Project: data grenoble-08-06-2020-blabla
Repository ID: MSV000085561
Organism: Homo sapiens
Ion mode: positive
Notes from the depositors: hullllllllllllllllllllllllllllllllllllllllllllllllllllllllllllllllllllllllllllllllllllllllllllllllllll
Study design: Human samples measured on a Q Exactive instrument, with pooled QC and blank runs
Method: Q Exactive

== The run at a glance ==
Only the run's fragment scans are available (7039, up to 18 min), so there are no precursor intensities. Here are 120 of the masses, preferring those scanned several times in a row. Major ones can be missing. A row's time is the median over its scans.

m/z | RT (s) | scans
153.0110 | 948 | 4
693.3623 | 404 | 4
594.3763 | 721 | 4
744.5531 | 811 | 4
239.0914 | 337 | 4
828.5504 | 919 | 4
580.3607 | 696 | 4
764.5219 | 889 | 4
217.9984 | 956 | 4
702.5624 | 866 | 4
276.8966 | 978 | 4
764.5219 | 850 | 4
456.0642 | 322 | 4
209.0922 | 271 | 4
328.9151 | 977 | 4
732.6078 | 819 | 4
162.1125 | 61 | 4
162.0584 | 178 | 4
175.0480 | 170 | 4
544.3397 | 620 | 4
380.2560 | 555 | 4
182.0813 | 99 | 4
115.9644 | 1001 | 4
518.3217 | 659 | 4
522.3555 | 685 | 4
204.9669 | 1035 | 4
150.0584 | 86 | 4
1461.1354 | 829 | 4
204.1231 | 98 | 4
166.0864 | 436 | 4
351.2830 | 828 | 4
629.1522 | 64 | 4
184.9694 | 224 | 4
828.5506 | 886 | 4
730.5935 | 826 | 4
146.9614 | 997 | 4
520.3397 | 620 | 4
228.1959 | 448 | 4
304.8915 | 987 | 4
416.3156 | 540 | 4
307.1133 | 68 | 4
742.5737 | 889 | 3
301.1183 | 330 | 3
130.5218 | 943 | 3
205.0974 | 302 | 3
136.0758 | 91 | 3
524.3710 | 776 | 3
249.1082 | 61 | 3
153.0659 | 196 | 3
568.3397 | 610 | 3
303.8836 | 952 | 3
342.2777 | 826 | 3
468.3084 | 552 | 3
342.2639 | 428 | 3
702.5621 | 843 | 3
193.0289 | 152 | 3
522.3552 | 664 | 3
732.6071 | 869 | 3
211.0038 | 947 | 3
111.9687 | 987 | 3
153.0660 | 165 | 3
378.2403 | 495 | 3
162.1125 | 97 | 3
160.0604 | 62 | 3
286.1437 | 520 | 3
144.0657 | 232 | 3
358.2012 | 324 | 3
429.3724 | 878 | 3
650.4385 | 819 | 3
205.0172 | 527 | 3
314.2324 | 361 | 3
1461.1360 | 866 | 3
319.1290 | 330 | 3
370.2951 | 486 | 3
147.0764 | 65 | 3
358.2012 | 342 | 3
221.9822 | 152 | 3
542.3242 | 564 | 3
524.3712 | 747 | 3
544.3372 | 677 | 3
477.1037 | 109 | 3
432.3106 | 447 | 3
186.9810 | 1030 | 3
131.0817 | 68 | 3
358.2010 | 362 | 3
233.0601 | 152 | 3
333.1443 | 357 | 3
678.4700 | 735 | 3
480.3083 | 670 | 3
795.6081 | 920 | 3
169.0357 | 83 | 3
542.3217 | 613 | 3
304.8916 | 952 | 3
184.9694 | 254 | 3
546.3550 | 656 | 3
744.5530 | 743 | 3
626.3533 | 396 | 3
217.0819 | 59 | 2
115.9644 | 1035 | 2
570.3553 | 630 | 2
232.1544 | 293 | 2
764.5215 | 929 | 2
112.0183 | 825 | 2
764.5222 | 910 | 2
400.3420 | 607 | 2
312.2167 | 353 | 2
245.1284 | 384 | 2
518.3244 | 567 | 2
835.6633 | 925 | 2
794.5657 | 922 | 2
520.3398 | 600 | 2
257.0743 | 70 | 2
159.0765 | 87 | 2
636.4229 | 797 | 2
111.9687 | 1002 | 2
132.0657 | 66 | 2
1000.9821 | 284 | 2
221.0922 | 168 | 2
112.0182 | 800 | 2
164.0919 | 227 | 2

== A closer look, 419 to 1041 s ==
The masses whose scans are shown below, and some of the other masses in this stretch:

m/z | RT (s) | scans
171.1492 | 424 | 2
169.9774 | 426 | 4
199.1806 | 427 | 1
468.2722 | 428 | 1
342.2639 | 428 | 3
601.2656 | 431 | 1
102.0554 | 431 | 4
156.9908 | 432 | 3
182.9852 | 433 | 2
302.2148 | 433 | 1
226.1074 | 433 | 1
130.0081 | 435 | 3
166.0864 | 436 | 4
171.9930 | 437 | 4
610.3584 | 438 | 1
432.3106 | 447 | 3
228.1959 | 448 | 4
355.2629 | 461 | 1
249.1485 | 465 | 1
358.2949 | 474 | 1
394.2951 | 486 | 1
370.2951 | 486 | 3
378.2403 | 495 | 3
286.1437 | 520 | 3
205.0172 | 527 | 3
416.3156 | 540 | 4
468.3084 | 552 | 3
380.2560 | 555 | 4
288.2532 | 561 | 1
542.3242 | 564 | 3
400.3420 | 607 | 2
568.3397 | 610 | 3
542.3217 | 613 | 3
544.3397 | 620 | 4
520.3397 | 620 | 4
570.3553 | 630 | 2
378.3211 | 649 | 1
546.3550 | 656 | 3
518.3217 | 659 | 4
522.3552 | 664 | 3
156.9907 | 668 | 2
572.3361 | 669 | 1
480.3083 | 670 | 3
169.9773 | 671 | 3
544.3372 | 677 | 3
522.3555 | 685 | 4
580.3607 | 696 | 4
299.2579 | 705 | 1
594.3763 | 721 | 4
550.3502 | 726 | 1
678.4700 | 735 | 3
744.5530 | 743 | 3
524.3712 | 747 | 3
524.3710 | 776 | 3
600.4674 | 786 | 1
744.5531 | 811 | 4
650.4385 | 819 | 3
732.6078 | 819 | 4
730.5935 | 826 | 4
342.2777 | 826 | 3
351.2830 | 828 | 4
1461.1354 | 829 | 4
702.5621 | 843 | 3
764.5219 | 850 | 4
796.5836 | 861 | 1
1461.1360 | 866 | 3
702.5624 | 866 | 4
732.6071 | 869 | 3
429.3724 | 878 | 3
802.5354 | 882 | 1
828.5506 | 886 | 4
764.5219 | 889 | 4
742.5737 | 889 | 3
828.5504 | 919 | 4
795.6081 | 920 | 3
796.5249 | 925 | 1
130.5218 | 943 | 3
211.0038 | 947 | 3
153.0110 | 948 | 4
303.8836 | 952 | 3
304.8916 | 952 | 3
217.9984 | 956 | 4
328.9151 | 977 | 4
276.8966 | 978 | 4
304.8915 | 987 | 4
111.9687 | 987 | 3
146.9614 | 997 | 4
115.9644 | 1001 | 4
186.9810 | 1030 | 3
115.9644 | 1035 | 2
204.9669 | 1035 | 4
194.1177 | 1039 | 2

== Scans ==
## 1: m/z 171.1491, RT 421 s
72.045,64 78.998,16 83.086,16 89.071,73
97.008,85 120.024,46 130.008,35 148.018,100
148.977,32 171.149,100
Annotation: Ion C9H19N2O+, likely [M+H]+ of C9H18N2O; structure open. Much of the strong signal is not assigned to this ion.

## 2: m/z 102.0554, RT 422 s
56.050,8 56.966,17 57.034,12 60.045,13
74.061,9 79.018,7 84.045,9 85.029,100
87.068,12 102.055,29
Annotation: Ion C4H8NO2+, likely [M+H]+ of C4H7NO2; structure open. Estimated probability 0.75.
Structure candidates for C4H7NO2 [M+H]+, most likely first: Acetoacetamide, CC(=O)CC(N)=O 27%; none of these 73%
Peaks: 102.055 = C4H8NO2+ precursor; 85.029 = C4H5O2+; 84.045 = C4H6NO+; 74.061 = C3H8NO+; 60.045 = C2H6NO+; 57.034 = C3H5O+; 56.050 = C3H6N+

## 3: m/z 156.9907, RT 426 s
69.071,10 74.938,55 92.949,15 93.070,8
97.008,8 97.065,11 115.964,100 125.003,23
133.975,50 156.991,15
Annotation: Likely inorganic or metal-containing ion. This scan alone may not settle the call. Estimated probability 0.78.

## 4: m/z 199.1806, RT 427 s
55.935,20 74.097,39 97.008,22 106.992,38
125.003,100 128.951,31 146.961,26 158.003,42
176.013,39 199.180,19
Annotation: Ion formula probably C11H23N2O+. This spectrum alone may not be enough to confirm it. Much of the strong signal is not assigned to this ion.

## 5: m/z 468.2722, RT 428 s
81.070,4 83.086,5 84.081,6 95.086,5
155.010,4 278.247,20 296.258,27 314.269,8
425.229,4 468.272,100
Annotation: By mass alone: 95.086 C7H11+, 84.081 C5H10N+, 83.086 C6H11+, 81.070 C6H9+.

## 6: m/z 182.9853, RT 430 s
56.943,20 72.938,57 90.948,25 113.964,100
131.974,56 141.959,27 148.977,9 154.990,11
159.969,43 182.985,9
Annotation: Likely inorganic or metal-containing ion. Estimated probability 0.80.

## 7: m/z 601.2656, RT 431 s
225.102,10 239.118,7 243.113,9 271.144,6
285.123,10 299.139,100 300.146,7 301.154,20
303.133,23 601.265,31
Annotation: Composition C33H37N4O7+; not identified further.

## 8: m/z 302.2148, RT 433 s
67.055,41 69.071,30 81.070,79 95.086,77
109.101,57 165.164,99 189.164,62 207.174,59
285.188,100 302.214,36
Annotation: Ion formula probably C16H32NO2S+. Estimated probability 0.81.
Peaks: 302.214 = C16H32NO2S+ precursor; 207.174 = C14H23O+; 189.164 = C14H21+; 165.164 = C12H21+; 109.101 = C8H13+; 95.086 = C7H11+; 81.070 = C6H9+; 69.071 = C5H9+; 67.055 = C5H7+

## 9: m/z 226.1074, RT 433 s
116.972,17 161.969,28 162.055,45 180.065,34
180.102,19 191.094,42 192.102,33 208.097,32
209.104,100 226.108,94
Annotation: Ion C11H16NO4+, likely [M+H]+ of C11H15NO4; structure open. Estimated probability 0.86.
Structure candidates for C11H15NO4 [M+H]+, most likely first: 1,2-dimethoxy-4-nitro-5-propylbenzene, CCCc1cc(OC)c(OC)cc1[N+](=O)[O-] 11%; none of these 89%
Peaks: 226.108 = C11H16NO4+ precursor; 209.104 = C11H15NO3+•; 191.094 = C11H13NO2+•; 180.102 = C10H14NO2+; 180.065 = C9H10NO3+; 162.055 = C9H8NO2+

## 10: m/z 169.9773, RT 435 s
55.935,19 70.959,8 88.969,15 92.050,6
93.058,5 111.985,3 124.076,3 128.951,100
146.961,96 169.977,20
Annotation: Likely inorganic or metal-containing ion. Estimated probability 0.80.

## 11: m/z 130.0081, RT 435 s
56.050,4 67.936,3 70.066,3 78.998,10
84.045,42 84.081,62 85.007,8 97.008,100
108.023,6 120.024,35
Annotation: Reads as aluminium adduct ion (AlC3H5NO3+). Estimated probability 0.52.

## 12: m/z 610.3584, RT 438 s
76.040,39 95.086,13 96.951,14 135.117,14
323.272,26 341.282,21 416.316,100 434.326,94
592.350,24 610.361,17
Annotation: Tentatively CC(CCC(=O)NCC(=O)O)C1CCC2C3CCC4CC(OC5OC(C(=O)O)C(O)C(O)C5O)CCC4(C)C3CCC12C or a related isomer (C32H51NO10, [M+H]+). Estimated probability 0.52. Likely class: Steroids and steroid derivatives.
Structure candidates for C32H51NO10 [M+H]+, most likely first: CC(CCC(=O)NCC(=O)O)C1CCC2C3CCC4CC(OC5OC(C(=O)O)C(O)C(O)C5O)CCC4(C)C3CCC12C 26%; CC(CCC(=O)NCC(=O)O)C1CCC2C3CCC4CC(OC(=O)C(O)C(O)C(O)C(O)C=O)CCC4(C)C3CCC12C (in silico) 4%; none of these 70%
Peaks: 610.361 = C32H52NO10+ precursor; 592.350 = C32H50NO9+; 135.117 = C10H15+; 95.086 = C7H11+; 76.040 = C2H6NO2+

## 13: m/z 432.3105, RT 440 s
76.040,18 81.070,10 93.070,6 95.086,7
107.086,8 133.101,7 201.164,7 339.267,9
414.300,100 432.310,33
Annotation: Glycoursodeoxycholic acid, C26H43NO5, [M+H-H2O]+, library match (level 2). SMILES CC(CCC(=O)NCC(=O)O)C1CCC2C3C(O)CC4CC(O)CCC4(C)C3CCC12C. Class: Lipids and lipid-like molecules > Steroids and steroid derivatives.
Peaks: 432.310 = C26H42NO4+ precursor; 201.164 = C15H21+; 133.101 = C10H13+; 107.086 = C8H11+; 95.086 = C7H11+; 93.070 = C7H9+; 81.070 = C6H9+; 76.040 = C2H6NO2+

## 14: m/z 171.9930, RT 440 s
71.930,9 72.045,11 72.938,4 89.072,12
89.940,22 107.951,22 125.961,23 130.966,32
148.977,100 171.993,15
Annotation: Likely inorganic or metal-containing ion. Estimated probability 0.80.

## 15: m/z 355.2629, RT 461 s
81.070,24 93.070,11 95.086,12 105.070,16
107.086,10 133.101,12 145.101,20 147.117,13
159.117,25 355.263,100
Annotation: Composition C24H35O2+; not identified further. Estimated probability 1.00.
Structure candidates for C24H38O4 [M+H-2H2O]+, most likely first: Apocholic acid, CC(CCC(=O)O)C1CCC2=C3CCC4CC(O)CCC4(C)C3CC(O)C21C 22%; CC(CCC(=O)O)C1CCC2C3C(O)CC4CCC=CC4(C)C3CC(O)C12C 11%; none of these 67%
Peaks: 355.263 = C24H35O2+ precursor; 159.117 = C12H15+; 147.117 = C11H15+; 145.101 = C11H13+; 133.101 = C10H13+; 107.086 = C8H11+; 105.070 = C8H9+; 95.086 = C7H11+; 93.070 = C7H9+; 81.070 = C6H9+

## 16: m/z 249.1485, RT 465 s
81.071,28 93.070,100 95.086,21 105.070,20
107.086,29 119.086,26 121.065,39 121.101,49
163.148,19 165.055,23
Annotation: Composition C15H21O3+; not identified further. Estimated probability 1.00.
Peaks: 165.055 = C9H9O3+; 163.148 = C12H19+; 121.101 = C9H13+; 121.065 = C8H9O+; 119.086 = C9H11+; 107.086 = C8H11+; 105.070 = C8H9+; 95.086 = C7H11+; 93.070 = C7H9+; 81.071 = C6H9+

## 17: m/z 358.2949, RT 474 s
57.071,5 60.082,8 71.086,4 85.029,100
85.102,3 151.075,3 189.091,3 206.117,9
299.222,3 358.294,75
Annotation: Lipid: CAR 13:0 (C20H39NO4, [M+H]+). Branching and the place of the chain on the backbone are not determined.
Peaks: 358.294 = C20H40NO4+ precursor; 85.029 = C4H5O2+; 60.082 = C3H10N+; 57.071 = C4H9+

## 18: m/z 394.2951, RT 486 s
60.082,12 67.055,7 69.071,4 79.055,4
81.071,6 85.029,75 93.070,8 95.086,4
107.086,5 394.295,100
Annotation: Composition C23H40NO4+; not identified further. Estimated probability 1.00.
Peaks: 394.295 = C23H40NO4+ precursor; 107.086 = C8H11+; 95.086 = C7H11+; 93.070 = C7H9+; 85.029 = C4H5O2+; 81.071 = C6H9+; 79.055 = C6H7+; 69.071 = C5H9+; 67.055 = C5H7+; 60.082 = C3H10N+

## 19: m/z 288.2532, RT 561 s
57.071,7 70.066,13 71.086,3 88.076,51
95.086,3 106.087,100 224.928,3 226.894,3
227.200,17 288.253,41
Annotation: Neutral formula C16H33NO3 ([M+H]+); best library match Lauryl diethanolamide, SMILES CCCCCCCCCCCC(=O)N(CCO)CCO. Chain isomers are possible.
Peaks: 288.253 = C16H34NO3+ precursor; 106.087 = C4H12NO2+; 95.086 = C7H11+; 88.076 = C4H10NO+; 71.086 = C5H11+; 70.066 = C4H8N+; 57.071 = C4H9+

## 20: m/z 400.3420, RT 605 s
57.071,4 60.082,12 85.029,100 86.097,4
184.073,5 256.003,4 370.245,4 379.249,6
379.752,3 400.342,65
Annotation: CAR 16:0, C23H45NO4, [M+H]+; acylcarnitine by its class-specific fragments. The spectrum gives chain length, not branching or attachment site.
Peaks: 400.342 = C23H46NO4+ precursor; 85.029 = C4H5O2+; 60.082 = C3H10N+

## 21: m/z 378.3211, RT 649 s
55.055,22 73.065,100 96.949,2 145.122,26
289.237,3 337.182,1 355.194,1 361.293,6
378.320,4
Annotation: Composition C20H44NO5+; not identified further. Estimated probability 0.98.
Structure candidates, most likely first: 1,6,11,16,21-pentaoxacyclopentacosane, C1CCOCCCCOCCCCOCCCCOCCCCOC1 as [M+NH4]+ 49%; 4-[4-[4-[4-(4-aminobutoxy)butoxy]butoxy]butoxy]butan-1-ol, NCCCCOCCCCOCCCCOCCCCOCCCCO as [M+H]+ 6%; none of these 45%
Peaks: 378.320 = C20H44NO5+ precursor; 145.122 = C8H17O2+; 73.065 = C4H9O+; 55.055 = C4H7+

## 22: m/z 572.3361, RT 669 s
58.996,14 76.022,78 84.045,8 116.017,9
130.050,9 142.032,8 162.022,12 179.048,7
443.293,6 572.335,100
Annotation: Tentatively CCCCCCCCC=CCCCCCCCC(=O)NC(CCC(=O)NC(CS)C(=O)NCC(=O)O)C(=O)O or a related isomer (C28H49N3O7S, [M+H]+). Estimated probability 0.56. Likely class: Carboxylic acids and derivatives.
Peaks: 572.335 = C28H50N3O7S+ precursor; 443.293 = C26H39N2O4+; 142.032 = C6H8NOS+; 130.050 = C5H8NO3+; 116.017 = C4H6NOS+; 84.045 = C4H6NO+; 76.022 = C2H6NS+; 58.996 = C2H3S+

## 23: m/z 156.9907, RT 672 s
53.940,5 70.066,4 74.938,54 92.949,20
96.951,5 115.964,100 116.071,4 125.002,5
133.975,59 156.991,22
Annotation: Likely inorganic or metal-containing ion. Estimated probability 0.80.

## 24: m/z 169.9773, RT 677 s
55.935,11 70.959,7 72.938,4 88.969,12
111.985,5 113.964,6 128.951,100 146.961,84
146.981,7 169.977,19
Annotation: Likely inorganic or metal-containing ion. Estimated probability 0.80.

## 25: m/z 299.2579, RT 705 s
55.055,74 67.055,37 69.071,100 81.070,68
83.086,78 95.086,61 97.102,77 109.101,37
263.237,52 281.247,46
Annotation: Composition C18H35O3+; not identified further. Estimated probability 1.00.
Peaks: 109.101 = C8H13+; 97.102 = C7H13+; 95.086 = C7H11+; 83.086 = C6H11+; 81.070 = C6H9+; 69.071 = C5H9+; 67.055 = C5H7+; 55.055 = C4H7+

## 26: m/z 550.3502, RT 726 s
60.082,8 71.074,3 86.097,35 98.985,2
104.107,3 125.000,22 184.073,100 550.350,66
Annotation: Composition C27H53NO8P+; not identified further. Estimated probability 1.00. Likely class: Glycerophospholipids.
Peaks: 550.350 = C27H53NO8P+ precursor; 184.073 = C5H15NO4P+; 125.000 = C2H6O4P+; 86.097 = C5H12N+; 60.082 = C3H10N+

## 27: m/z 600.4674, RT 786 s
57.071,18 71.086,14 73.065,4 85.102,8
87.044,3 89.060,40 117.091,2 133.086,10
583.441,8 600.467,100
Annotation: Putatively Polidocanol (C30H62O10, [M+NH4]+): CCCCCCCCCCCCOCCOCCOCCOCCOCCOCCOCCOCCOCCO Branching and double-bond position are not determined by this spectrum.
Peaks: 600.467 = C30H66NO10+ precursor; 133.086 = C6H13O3+; 117.091 = C6H13O2+; 89.060 = C4H9O2+; 85.102 = C6H13+; 73.065 = C4H9O+; 71.086 = C5H11+; 57.071 = C4H9+

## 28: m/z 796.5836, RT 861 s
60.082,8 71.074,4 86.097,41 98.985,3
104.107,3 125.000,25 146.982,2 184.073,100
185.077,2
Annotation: Composition C45H83NO8P+; not identified further. Estimated probability 0.94. Likely class: Glycerophospholipids.
Peaks: 184.073 = C5H15NO4P+; 125.000 = C2H6O4P+; 86.097 = C5H12N+; 60.082 = C3H10N+

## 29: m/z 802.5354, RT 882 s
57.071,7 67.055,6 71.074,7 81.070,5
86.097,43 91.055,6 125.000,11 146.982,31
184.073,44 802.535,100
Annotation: Composition C44H78NNaO8P+; not identified further. Estimated probability 0.97. Likely class: Glycerophospholipids.
Peaks: 802.535 = C44H78NNaO8P+ precursor; 146.982 = C2H5NaO4P+; 91.055 = C7H7+; 86.097 = C5H12N+; 81.070 = C6H9+; 67.055 = C5H7+; 57.071 = C4H9+

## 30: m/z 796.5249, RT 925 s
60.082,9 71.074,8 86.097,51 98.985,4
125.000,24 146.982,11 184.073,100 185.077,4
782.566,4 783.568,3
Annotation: [M+K]+ of PC 34:2, C42H80NO8P. This ion alone may not settle the call. Estimated probability 0.90.
Peaks: 86.097 = C5H12N+; 60.082 = C3H10N+

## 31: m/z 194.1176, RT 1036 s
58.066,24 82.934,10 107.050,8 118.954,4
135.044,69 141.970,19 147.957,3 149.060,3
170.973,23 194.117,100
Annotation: Composition C11H16NO2+; not identified further. Estimated probability 0.99.
Structure candidates, most likely first: 4-[2-(methylamino)propyl]benzoic acid, CNC(C)Cc1ccc(C(=O)O)cc1 as [M+H]+ 6%; 3,4-Methylenedioxy-N-methylamphetamine (MDMA), CNC(C)Cc1ccc2c(c1)OCO2 as [M+H]+ 6%; (4-carboxyphenyl)methyl-trimethylazanium, C[N+](C)(C)Cc1ccc(C(=O)O)cc1 as [M]+ 5%; none of these 83%
Peaks: 194.117 = C11H16NO2+ precursor; 149.060 = C9H9O2+; 135.044 = C8H7O2+; 107.050 = C7H7O+; 58.066 = C3H8N+

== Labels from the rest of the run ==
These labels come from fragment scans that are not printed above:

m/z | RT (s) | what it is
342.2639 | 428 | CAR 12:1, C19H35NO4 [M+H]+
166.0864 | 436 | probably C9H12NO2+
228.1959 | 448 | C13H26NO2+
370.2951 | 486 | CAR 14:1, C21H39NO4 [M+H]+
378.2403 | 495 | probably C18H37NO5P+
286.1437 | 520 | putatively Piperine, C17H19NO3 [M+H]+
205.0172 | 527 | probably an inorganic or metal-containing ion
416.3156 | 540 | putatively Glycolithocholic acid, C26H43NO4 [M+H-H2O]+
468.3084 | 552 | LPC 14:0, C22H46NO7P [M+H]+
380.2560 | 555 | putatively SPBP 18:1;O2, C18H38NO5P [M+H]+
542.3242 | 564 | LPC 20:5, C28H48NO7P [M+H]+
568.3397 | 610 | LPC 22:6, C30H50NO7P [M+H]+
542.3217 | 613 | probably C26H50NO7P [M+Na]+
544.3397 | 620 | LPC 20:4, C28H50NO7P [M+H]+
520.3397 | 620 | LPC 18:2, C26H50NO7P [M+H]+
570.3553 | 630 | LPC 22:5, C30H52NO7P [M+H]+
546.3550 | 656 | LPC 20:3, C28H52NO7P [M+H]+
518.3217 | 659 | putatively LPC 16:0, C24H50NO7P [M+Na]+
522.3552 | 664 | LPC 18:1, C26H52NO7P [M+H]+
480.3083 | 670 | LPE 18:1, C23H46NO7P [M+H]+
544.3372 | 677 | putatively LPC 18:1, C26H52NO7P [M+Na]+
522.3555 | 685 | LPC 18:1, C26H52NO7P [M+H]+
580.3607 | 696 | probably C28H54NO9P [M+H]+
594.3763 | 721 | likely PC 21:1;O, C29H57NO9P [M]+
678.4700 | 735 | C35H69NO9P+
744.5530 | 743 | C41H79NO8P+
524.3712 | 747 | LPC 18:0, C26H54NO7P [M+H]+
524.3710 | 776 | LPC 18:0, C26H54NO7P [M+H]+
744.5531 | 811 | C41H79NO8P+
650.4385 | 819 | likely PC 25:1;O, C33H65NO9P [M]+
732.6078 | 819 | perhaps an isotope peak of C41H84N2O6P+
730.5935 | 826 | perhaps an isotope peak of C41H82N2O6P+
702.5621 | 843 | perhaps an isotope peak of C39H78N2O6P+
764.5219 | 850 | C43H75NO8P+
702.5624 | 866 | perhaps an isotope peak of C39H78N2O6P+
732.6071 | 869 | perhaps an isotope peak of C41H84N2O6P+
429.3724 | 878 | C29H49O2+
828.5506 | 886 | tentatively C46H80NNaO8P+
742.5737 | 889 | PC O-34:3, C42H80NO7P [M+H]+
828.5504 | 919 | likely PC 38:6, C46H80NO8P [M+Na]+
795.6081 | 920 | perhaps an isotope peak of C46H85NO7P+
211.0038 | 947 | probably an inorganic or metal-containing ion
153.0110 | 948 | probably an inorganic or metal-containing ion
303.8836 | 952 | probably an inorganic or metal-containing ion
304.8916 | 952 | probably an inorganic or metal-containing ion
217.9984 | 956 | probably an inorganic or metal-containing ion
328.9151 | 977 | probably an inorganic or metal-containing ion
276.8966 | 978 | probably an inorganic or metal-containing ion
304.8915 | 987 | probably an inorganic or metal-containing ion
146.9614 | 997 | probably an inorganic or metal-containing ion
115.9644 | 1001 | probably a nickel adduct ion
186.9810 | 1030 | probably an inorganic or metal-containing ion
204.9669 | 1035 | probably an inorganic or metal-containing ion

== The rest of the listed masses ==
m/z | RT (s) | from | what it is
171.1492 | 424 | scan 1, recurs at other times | probably C9H18N2O [M+H]+ (the spectrum may be mixed) (perhaps background, or a peak's tail)
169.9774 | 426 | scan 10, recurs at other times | probably an inorganic or metal-containing ion (perhaps background, or a peak's tail)
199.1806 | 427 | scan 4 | tentatively C11H23N2O+ (the spectrum may be mixed)
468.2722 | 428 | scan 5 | unknown
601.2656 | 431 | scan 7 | probably C33H37N4O7+
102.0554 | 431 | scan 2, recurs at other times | probably C4H7NO2 [M+H]+ (perhaps background, or a peak's tail)
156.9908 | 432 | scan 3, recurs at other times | probably an inorganic or metal-containing ion (perhaps background, or a peak's tail)
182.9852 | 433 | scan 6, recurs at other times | probably an inorganic or metal-containing ion (perhaps background, or a peak's tail)
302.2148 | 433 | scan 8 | tentatively C16H32NO2S+
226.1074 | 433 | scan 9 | probably C11H15NO4 [M+H]+
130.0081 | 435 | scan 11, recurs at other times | probably an aluminium adduct ion (perhaps background, or a peak's tail)
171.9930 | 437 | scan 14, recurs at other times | probably an inorganic or metal-containing ion (perhaps background, or a peak's tail)
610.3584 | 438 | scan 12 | tentatively CC(CCC(=O)NCC(=O)O)C1CCC2C3CCC4CC(OC5OC(C(=O)O)C(O)C(O)C5O)CCC4(C)C3CCC12C or an isomer, C32H51NO10 [M+H]+
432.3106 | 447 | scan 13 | putatively Glycoursodeoxycholic acid, C26H43NO5 [M+H-H2O]+
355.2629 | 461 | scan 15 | C24H35O2+
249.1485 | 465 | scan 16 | C15H21O3+
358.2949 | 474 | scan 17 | CAR 13:0, C20H39NO4 [M+H]+
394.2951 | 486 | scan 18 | C23H40NO4+
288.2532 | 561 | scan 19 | putatively Lauryl diethanolamide or an isomer, C16H33NO3 [M+H]+, usually a lab contaminant
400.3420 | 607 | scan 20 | CAR 16:0, C23H45NO4 [M+H]+
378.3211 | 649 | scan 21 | C20H44NO5+
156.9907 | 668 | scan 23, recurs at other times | probably an inorganic or metal-containing ion (perhaps background, or a peak's tail)
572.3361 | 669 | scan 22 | tentatively CCCCCCCCC=CCCCCCCCC(=O)NC(CCC(=O)NC(CS)C(=O)NCC(=O)O)C(=O)O or an isomer, C28H49N3O7S [M+H]+
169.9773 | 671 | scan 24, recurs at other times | probably an inorganic or metal-containing ion (perhaps background, or a peak's tail)
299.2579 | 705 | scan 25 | C18H35O3+
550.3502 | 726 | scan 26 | C27H53NO8P+
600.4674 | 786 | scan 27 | putatively Polidocanol or an isomer, C30H62O10 [M+NH4]+, usually a lab contaminant
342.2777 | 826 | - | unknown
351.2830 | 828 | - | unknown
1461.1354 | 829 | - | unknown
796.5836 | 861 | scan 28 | C45H83NO8P+
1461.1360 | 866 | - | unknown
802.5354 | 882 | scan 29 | C44H78NNaO8P+
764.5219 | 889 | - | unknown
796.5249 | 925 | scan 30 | likely PC 34:2, C42H80NO8P [M+K]+
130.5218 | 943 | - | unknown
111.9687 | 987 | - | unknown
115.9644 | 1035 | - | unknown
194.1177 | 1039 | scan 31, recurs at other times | C11H16NO2+ (perhaps background, or a peak's tail)